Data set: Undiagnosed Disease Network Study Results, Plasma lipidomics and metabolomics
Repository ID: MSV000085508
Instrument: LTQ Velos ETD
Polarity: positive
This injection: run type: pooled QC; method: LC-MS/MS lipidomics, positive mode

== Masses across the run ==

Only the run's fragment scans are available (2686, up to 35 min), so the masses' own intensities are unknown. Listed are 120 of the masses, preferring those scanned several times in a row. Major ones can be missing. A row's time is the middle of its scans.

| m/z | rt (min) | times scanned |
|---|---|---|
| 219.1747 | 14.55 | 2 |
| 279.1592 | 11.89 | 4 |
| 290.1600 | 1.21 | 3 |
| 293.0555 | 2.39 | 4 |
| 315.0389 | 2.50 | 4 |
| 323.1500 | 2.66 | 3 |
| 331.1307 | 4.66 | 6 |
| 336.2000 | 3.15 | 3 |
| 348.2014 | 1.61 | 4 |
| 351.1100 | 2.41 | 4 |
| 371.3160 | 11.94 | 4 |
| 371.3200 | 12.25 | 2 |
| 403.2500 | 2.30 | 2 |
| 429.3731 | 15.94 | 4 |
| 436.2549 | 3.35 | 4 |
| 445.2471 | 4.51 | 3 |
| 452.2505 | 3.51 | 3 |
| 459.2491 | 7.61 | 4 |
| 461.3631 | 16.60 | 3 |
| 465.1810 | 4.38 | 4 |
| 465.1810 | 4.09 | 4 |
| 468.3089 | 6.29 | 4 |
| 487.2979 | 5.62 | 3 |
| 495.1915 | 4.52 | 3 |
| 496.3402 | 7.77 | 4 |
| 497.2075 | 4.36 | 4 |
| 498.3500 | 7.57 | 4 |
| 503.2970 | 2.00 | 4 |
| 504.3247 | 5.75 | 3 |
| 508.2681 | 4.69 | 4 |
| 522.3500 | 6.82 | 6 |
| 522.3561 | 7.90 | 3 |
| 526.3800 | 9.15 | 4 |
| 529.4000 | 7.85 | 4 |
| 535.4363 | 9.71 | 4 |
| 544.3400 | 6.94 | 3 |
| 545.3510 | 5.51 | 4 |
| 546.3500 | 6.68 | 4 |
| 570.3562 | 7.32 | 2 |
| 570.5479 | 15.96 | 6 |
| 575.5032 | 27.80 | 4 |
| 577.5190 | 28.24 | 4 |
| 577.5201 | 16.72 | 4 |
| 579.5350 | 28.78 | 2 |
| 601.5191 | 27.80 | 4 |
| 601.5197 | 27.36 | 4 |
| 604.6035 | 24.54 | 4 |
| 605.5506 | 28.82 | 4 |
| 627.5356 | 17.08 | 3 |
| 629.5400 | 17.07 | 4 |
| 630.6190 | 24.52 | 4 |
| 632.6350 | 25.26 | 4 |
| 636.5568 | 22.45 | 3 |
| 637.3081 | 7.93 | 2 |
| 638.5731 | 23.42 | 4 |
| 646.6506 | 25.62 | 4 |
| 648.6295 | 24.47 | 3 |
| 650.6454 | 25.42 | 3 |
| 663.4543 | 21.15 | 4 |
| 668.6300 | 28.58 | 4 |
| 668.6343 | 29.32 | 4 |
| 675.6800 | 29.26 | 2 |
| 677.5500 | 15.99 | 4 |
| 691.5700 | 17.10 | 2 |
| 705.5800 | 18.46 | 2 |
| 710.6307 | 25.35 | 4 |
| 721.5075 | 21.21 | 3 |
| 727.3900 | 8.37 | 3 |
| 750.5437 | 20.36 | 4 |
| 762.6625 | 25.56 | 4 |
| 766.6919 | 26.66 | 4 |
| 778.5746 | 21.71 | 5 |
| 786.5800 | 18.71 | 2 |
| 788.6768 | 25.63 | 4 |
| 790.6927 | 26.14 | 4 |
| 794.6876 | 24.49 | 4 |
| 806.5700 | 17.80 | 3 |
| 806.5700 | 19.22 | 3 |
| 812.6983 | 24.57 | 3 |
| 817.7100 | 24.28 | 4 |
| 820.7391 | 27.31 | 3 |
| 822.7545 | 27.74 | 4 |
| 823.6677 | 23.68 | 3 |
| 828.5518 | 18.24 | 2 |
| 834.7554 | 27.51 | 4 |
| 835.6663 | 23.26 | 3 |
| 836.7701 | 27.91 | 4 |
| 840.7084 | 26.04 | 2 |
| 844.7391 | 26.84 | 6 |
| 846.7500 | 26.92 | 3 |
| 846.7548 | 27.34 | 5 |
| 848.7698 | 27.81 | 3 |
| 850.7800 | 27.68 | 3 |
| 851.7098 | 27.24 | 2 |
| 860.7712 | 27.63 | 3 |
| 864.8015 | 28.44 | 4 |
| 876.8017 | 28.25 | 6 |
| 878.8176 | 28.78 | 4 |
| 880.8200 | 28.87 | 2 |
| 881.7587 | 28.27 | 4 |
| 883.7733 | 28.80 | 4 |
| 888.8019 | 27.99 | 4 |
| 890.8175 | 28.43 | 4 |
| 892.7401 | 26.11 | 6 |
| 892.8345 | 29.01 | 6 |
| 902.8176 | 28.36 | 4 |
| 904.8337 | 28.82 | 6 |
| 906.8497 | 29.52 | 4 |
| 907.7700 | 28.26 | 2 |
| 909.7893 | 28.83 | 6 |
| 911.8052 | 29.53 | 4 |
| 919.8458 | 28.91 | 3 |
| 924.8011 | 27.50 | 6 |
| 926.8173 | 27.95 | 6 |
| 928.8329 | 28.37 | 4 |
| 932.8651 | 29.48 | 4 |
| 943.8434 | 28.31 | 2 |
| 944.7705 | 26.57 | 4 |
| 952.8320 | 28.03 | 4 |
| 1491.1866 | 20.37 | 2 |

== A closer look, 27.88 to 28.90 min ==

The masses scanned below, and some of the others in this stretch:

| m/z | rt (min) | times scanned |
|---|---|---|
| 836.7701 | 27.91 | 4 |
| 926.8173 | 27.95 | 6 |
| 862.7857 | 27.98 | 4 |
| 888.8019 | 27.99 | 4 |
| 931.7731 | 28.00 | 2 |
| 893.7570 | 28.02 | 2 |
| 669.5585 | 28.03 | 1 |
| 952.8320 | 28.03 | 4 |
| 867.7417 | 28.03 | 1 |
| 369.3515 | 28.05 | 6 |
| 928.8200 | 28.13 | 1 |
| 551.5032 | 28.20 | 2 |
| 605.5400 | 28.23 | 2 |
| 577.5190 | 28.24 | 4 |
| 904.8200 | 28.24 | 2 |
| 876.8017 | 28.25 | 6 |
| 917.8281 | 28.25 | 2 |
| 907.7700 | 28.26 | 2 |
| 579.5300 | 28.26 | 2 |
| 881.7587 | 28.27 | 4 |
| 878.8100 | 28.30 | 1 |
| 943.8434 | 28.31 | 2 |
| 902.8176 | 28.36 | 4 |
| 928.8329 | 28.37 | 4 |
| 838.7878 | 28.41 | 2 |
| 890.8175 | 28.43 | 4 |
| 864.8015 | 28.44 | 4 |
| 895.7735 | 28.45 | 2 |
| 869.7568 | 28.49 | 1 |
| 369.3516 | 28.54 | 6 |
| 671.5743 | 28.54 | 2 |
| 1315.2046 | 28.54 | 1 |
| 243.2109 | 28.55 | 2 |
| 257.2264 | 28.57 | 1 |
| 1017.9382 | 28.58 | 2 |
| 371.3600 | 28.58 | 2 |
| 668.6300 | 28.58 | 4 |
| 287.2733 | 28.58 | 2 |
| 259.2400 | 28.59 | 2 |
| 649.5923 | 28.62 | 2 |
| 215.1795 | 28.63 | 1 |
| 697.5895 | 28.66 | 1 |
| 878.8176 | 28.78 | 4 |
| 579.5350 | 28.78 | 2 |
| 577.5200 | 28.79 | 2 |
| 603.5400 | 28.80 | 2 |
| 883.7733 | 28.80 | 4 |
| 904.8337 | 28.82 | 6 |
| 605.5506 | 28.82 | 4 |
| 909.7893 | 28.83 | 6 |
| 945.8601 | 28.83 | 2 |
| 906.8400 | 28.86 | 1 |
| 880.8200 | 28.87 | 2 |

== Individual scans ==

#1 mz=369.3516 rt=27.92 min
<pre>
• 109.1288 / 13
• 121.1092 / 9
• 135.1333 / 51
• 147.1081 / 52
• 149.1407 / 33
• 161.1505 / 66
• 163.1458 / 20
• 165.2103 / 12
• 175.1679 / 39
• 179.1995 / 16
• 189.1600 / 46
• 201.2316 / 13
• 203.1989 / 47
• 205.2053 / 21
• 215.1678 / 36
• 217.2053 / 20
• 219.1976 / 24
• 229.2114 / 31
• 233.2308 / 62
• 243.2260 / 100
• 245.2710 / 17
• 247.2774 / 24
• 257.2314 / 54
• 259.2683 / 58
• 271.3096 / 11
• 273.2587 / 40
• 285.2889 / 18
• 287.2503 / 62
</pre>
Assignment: Composition C27H45+; not identified further. This scan alone may not settle the call. Much of the strong signal is not assigned to this ion.

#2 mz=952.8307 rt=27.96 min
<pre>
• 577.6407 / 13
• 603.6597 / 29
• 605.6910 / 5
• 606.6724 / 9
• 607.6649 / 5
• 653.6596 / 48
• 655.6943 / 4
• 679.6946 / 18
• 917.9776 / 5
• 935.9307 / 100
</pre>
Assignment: Best ion formula, uncertain: C61H110NO6+. This scan alone may not settle the call.

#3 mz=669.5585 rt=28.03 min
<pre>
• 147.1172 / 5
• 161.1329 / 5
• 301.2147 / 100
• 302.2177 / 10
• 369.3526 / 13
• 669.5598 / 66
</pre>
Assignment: A weak lead: CE 18:3, C45H74O2, [M+Na]+.
Peak assignments: 147.1172 C11H15+; 161.1329 C12H17+; 301.2147 C18H30NaO2+; 369.3526 C27H45+; 669.5598 C45H74NaO2+ (precursor)

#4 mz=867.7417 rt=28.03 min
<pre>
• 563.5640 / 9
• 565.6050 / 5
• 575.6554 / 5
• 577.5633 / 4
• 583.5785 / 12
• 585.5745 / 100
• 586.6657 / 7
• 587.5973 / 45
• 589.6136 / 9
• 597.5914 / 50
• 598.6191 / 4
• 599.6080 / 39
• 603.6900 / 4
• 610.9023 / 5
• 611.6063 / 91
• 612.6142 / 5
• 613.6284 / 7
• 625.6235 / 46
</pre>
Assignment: Composition C54H100NaO6+; not identified further. This scan alone may not settle the call.

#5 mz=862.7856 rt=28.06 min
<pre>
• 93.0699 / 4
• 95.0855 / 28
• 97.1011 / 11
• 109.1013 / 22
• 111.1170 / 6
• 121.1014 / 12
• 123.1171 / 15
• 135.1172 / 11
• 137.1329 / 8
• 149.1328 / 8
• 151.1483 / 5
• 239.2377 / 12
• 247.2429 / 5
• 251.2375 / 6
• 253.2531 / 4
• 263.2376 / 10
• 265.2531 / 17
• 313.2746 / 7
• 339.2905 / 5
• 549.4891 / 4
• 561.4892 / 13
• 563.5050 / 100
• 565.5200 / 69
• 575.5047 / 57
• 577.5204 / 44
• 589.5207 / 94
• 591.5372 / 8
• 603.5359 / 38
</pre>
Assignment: [M+NH4]+ of TG 51:2, C54H100O6 (rule-based lipid annotation).
Peak assignments: 93.0699 C7H9+; 95.0855 C7H11+; 97.1011 C7H13+; 109.1013 C8H13+; 111.1170 C8H15+; 121.1014 C9H13+; 123.1171 C9H15+; 135.1172 C10H15+; 137.1329 C10H17+; 149.1328 C11H17+; 151.1483 C11H19+; 239.2377 C16H31O+; 247.2429 C18H31+; 251.2375 C17H31O+; 253.2531 C17H33O+; 263.2376 C18H31O+; 265.2531 C18H33O+; 313.2746 C19H37O3+; 339.2905 C21H39O3+; 549.4891 C35H65O4+; 561.4892 C36H65O4+; 563.5050 C36H67O4+; 565.5200 C36H69O4+; 575.5047 C37H67O4+; 577.5204 C37H69O4+; 589.5207 C38H69O4+; 591.5372 C38H71O4+; 603.5359 C39H71O4+

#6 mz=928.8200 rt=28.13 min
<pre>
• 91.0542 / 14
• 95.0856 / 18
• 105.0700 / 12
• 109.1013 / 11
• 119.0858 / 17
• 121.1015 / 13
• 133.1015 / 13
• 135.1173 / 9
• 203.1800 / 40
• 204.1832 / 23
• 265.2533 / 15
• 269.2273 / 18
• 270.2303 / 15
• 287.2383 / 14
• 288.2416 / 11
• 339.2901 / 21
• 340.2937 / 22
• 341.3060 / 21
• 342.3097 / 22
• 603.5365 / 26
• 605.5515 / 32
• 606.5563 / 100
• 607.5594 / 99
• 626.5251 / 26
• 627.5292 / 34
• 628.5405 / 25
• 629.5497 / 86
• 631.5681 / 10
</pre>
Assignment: Best ion formula, uncertain: C59H108NO6+. Class: Glycerolipids. The selected precursor is its M+2 isotope peak.

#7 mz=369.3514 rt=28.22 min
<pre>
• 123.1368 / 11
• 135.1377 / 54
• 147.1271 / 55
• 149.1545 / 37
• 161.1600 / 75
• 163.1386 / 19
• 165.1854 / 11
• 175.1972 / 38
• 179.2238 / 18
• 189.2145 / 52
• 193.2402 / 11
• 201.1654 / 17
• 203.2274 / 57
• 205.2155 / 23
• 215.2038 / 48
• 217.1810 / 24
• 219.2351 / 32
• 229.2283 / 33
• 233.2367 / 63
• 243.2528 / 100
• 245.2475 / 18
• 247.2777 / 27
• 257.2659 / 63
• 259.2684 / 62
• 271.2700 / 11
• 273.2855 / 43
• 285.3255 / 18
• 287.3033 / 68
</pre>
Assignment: Best ion formula, uncertain: C27H45+. This scan alone may not settle the call. Much of the strong signal is not assigned to this ion.

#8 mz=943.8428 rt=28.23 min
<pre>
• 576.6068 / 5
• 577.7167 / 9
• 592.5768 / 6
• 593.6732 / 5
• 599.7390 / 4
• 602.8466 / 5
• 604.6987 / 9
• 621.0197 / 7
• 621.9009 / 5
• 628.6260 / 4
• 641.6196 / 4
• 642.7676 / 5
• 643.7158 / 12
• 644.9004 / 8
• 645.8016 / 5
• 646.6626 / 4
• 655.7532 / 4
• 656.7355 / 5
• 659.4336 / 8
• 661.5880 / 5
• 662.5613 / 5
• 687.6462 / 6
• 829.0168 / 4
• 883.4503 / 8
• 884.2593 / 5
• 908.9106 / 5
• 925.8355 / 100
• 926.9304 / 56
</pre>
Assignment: Best ion formula, uncertain: C59H111N2O6+. Another ion of the same compound would help confirm this.
Peak assignments: 576.6068 C39H78NO+; 593.6732 C40H85N2+; 628.6260 C39H82NO4+; 641.6196 C39H81N2O4+; 643.7158 C46H91+; 661.5880 C41H77N2O4+; 925.8355 C59H109N2O5+ (H2O lost)

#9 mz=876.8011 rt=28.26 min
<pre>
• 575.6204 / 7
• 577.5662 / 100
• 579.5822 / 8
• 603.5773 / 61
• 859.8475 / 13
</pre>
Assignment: Composition C55H106NO6+; not identified further. This scan alone may not settle the call.

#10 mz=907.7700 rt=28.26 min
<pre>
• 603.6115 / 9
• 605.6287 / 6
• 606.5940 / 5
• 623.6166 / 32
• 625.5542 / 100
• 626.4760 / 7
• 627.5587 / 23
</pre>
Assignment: Best ion formula, uncertain: C57H104NaO6+.
Peak assignments: 603.6115 C41H79O2+; 623.6166 C44H79O+

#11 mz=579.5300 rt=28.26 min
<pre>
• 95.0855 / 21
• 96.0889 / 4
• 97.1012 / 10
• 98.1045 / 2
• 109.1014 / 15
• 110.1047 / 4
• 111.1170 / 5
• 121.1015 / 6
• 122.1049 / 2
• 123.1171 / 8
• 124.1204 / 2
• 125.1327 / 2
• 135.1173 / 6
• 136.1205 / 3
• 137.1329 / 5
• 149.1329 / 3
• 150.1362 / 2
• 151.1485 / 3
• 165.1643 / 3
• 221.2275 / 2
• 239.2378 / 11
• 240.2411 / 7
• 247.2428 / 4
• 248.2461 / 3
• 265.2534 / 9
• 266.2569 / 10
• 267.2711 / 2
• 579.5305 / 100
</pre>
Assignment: Low-mass fragments fit 165.1643 C12H21+, 151.1485 C11H19+, 149.1329 C11H17+, 137.1329 C10H17+, 135.1173 C10H15+, 125.1327 C9H17+, 123.1171 C9H15+, 121.1015 C9H13+, 111.1170 C8H15+, 109.1014 C8H13+, 97.1012 C7H13+, 95.0855 C7H11+. No formula scored well. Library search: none.

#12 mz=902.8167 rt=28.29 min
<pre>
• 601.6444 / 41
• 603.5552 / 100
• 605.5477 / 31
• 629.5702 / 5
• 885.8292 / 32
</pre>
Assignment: Best ion formula, uncertain: C57H108NO6+.

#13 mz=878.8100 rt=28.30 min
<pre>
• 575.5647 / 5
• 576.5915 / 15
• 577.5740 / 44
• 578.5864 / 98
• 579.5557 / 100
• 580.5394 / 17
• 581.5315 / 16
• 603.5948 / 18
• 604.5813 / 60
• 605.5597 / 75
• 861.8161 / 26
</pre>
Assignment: Composition C55H106NO6+; not identified further. The selected precursor is its M+2 isotope peak.

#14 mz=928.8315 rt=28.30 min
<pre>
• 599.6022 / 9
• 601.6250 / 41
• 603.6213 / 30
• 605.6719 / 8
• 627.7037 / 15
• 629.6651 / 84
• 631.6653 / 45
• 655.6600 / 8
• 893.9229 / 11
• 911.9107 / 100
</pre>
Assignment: Composition C59H110NO6+; not identified further. This scan alone may not settle the call.

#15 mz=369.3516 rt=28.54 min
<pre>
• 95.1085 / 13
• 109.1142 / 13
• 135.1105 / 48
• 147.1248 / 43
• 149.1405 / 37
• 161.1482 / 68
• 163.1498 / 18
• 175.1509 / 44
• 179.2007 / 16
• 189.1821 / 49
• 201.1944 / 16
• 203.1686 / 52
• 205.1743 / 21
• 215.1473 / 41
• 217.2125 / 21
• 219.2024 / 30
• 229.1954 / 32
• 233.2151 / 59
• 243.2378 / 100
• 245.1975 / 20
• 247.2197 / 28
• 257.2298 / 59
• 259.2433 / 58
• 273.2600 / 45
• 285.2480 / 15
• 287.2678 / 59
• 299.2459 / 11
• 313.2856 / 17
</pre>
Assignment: Composition C27H45+; not identified further. This scan alone may not settle the call. Much of the strong signal is not assigned to this ion.

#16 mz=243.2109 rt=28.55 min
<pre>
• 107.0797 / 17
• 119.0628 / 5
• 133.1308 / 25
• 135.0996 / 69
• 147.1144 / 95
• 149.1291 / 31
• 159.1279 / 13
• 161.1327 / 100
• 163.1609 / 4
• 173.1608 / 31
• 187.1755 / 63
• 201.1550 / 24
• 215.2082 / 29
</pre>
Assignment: Composition C18H27+; not identified further. This scan alone may not settle the call. Much of the strong signal is not assigned to this ion.

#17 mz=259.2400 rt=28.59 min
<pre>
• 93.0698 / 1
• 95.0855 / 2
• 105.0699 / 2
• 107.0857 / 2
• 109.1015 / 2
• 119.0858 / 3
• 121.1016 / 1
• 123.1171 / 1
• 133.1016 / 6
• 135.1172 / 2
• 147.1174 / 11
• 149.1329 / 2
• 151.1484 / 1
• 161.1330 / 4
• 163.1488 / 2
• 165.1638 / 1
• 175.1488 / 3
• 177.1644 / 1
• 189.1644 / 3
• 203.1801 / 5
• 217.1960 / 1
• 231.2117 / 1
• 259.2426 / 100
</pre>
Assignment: Low-mass fragments fit 165.1638 C12H21+, 123.1171 C9H15+, 109.1015 C8H13+, 95.0855 C7H11+, 93.0698 C7H9+. No formula scored well. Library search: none.

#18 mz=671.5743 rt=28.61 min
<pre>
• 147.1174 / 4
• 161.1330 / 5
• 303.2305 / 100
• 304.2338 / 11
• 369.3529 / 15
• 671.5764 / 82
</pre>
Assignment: [M+Na]+ of C45H76O2. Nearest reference: CE 18:2; the fit is partial.
Peak assignments: 161.1330 C12H17+; 303.2305 C18H32NaO2+; 369.3529 C27H45+; 671.5764 C45H76NaO2+ (precursor)

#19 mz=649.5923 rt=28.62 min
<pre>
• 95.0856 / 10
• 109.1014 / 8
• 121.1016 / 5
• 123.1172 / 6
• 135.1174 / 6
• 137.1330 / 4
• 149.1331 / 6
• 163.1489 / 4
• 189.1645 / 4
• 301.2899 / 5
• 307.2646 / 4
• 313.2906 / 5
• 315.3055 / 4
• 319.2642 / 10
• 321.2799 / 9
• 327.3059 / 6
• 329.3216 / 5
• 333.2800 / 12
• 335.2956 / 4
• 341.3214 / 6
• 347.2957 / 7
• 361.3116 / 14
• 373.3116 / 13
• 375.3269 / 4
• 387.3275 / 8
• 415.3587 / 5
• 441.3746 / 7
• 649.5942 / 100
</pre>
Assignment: Elutes with scan 18, and together they fit one molecule, C45H76O2, as [M+Na]+ there and [M+H]+ here. A weak lead: CE 18:2, C45H76O2, [M+H]+.
Peak assignments: 95.0856 C7H11+; 109.1014 C8H13+; 121.1016 C9H13+; 123.1172 C9H15+; 135.1174 C10H15+; 137.1330 C10H17+; 149.1331 C11H17+; 163.1489 C12H19+; 189.1645 C14H21+; 301.2899 C22H37+; 307.2646 C20H35O2+; 313.2906 C23H37+; 315.3055 C23H39+; 319.2642 C21H35O2+; 321.2799 C21H37O2+; 327.3059 C24H39+; 329.3216 C24H41+; 333.2800 C22H37O2+; 335.2956 C22H39O2+; 341.3214 C25H41+; 347.2957 C23H39O2+; 361.3116 C24H41O2+; 373.3116 C25H41O2+; 375.3269 C25H43O2+; 387.3275 C26H43O2+; 415.3587 C28H47O2+; 441.3746 C30H49O2+; 649.5942 C45H77O2+ (precursor)

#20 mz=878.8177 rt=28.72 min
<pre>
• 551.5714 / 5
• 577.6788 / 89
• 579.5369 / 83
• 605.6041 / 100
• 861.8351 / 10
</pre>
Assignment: Best ion formula, uncertain: C55H108NO6+.

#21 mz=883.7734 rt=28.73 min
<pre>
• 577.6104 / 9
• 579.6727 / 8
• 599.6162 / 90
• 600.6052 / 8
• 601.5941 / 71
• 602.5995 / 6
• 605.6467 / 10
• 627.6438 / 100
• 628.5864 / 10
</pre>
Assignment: Likely formula C55H104O6 ([M+Na]+, ion C55H104NaO6+). Class: Glycerolipids. This scan alone may not settle the call.
Peak assignments: 599.6162 C42H79O+; 601.5941 C41H77O2+

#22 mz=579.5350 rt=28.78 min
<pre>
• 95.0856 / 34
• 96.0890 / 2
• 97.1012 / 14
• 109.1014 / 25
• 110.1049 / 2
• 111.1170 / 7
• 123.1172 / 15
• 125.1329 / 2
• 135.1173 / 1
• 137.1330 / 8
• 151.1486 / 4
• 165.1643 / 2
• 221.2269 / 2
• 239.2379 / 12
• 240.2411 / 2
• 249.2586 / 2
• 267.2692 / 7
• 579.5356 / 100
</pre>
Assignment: Best ion formula, uncertain: C37H71O4+.
Peak assignments: 95.0856 C7H11+; 97.1012 C7H13+; 109.1014 C8H13+; 111.1170 C8H15+; 123.1172 C9H15+; 125.1329 C9H17+; 135.1173 C10H15+; 137.1330 C10H17+; 151.1486 C11H19+; 165.1643 C12H21+; 221.2269 C16H29+; 239.2379 C16H31O+; 249.2586 C18H33+; 267.2692 C18H35O+; 579.5356 C37H71O4+ (precursor)

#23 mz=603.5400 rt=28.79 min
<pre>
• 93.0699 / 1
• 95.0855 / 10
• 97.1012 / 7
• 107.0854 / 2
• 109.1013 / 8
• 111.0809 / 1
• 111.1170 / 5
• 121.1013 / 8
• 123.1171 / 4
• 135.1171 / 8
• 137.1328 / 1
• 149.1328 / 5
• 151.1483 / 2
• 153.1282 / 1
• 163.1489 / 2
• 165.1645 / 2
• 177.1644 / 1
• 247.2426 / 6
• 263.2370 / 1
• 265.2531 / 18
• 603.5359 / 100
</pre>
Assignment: Low-mass fragments fit 165.1645 C12H21+, 163.1489 C12H19+, 153.1282 C10H17O+, 151.1483 C11H19+, 149.1328 C11H17+, 137.1328 C10H17+, 135.1171 C10H15+, 123.1171 C9H15+, 121.1013 C9H13+, 111.1170 C8H15+, 109.1013 C8H13+, 107.0854 C8H11+, 97.1012 C7H13+, 95.0855 C7H11+, 93.0699 C7H9+. Candidate ion formulas, none certain: C36H75O4S+ 0.11. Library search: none.

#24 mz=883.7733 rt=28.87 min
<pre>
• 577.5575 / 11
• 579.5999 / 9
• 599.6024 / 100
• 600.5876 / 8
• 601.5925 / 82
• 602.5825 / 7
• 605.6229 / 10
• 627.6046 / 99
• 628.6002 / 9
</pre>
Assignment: Composition C55H104NaO6+; not identified further. Class: Glycerolipids. This scan alone may not settle the call.
Peak assignments: 577.5575 C38H73O3+; 605.6229 C41H81O2+; 627.6046 C41H80NaO2+

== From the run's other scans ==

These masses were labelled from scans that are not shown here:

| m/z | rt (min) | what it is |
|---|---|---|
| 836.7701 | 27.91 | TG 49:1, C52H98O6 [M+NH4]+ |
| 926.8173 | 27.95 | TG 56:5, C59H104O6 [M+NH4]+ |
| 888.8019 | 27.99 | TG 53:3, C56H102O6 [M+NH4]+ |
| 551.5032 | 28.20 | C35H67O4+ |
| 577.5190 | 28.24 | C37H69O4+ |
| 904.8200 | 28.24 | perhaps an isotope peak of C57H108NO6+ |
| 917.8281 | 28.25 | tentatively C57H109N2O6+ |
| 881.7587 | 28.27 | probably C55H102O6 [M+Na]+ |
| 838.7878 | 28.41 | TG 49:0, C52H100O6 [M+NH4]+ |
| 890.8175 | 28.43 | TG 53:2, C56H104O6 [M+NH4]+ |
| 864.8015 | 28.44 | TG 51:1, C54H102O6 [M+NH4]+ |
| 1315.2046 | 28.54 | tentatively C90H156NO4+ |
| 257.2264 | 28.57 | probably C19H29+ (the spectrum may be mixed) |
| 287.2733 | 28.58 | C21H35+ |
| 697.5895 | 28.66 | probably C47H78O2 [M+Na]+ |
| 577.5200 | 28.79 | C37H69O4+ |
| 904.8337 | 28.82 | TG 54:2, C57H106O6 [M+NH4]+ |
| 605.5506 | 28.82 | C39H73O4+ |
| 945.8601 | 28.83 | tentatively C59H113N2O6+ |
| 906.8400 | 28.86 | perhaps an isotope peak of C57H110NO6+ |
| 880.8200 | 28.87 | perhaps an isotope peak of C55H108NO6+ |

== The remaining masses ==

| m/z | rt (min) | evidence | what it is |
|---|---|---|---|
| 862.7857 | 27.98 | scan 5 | TG 51:2, C54H100O6 [M+NH4]+ |
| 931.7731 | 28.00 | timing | probably [M+Na]+ of the molecule that gives 926.8173 (TG 56:5) |
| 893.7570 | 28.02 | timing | probably [M+Na]+ of the molecule that gives 888.8019 (TG 53:3) |
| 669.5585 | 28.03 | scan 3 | tentatively CE 18:3, C45H74O2 [M+Na]+ |
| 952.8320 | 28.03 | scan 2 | tentatively C61H110NO6+ |
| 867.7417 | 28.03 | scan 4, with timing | probably [M+Na]+ of the molecule that gives 862.7857 (TG 51:2) |
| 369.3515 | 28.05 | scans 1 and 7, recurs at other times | probably C27H45+ (the spectrum may be mixed) (perhaps background, or a peak's tail) |
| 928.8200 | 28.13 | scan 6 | perhaps an isotope peak of C59H108NO6+ |
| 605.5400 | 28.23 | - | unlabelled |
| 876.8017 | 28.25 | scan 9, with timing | probably [M+NH4]+ of the molecule that gives 881.7587 (C55H102O6) |
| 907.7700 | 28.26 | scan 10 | tentatively C57H104NaO6+ |
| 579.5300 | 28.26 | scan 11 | unlabelled |
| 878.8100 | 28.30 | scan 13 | perhaps an isotope peak of C55H106NO6+ |
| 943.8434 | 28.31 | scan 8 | tentatively C59H111N2O6+ |
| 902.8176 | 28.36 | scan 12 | tentatively C57H108NO6+ |
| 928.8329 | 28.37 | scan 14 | probably C59H110NO6+ |
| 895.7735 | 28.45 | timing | probably [M+Na]+ of the molecule that gives 890.8175 (TG 53:2) |
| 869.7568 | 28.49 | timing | probably [M+Na]+ of the molecule that gives 864.8015 (TG 51:1) |
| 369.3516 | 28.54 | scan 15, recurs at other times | probably C27H45+ (the spectrum may be mixed) (perhaps background, or a peak's tail) |
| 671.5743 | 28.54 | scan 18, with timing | probably [M+Na]+ of the molecule that gives 649.5923 (tentatively CE 18:2) |
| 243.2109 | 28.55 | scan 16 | probably C18H27+ (the spectrum may be mixed) |
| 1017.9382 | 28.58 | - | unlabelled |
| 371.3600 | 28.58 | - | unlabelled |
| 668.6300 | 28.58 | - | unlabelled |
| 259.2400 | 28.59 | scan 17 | unlabelled |
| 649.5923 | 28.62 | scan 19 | tentatively CE 18:2, C45H76O2 [M+H]+ |
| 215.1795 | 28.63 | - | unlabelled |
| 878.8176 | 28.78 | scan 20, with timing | probably [M+NH4]+ of the molecule that gives 883.7733 (C55H104O6) |
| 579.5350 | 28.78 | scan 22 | tentatively C37H71O4+ |
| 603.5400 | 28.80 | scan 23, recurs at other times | unlabelled (perhaps background, or a peak's tail) |
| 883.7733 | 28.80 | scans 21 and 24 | probably C55H104O6 [M+Na]+ |
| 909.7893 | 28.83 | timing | probably [M+Na]+ of the molecule that gives 904.8337 (TG 54:2) |

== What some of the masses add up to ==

- At 27.95 min, 2 masses probably come from one molecule, TG 56:5 (C59H104O6): 926.8173 [M+NH4]+ and 931.7731 [M+Na]+.
- At 27.98 min, 2 masses probably come from one molecule, TG 51:2 (C54H100O6): 862.7857 [M+NH4]+ and 867.7417 [M+Na]+.
- At 27.99 min, 2 masses probably come from one molecule, TG 53:3 (C56H102O6): 888.8019 [M+NH4]+ and 893.7570 [M+Na]+.
- At 28.27 min, 2 masses probably come from one molecule, C55H102O6: 881.7587 [M+Na]+ and 876.8017 [M+NH4]+.
- At 28.43 min, 2 masses probably come from one molecule, TG 53:2 (C56H104O6): 890.8175 [M+NH4]+ and 895.7735 [M+Na]+.
- At 28.44 min, 2 masses probably come from one molecule, TG 51:1 (C54H102O6): 864.8015 [M+NH4]+ and 869.7568 [M+Na]+.
- At 28.62 min, 2 masses probably come from one molecule, tentatively CE 18:2 (C45H76O2): 649.5923 [M+H]+ and 671.5743 [M+Na]+.
- At 28.80 min, 2 masses probably come from one molecule, C55H104O6: 883.7733 [M+Na]+ and 878.8176 [M+NH4]+.
- At 28.82 min, 2 masses probably come from one molecule, TG 54:2 (C57H106O6): 904.8337 [M+NH4]+ and 909.7893 [M+Na]+.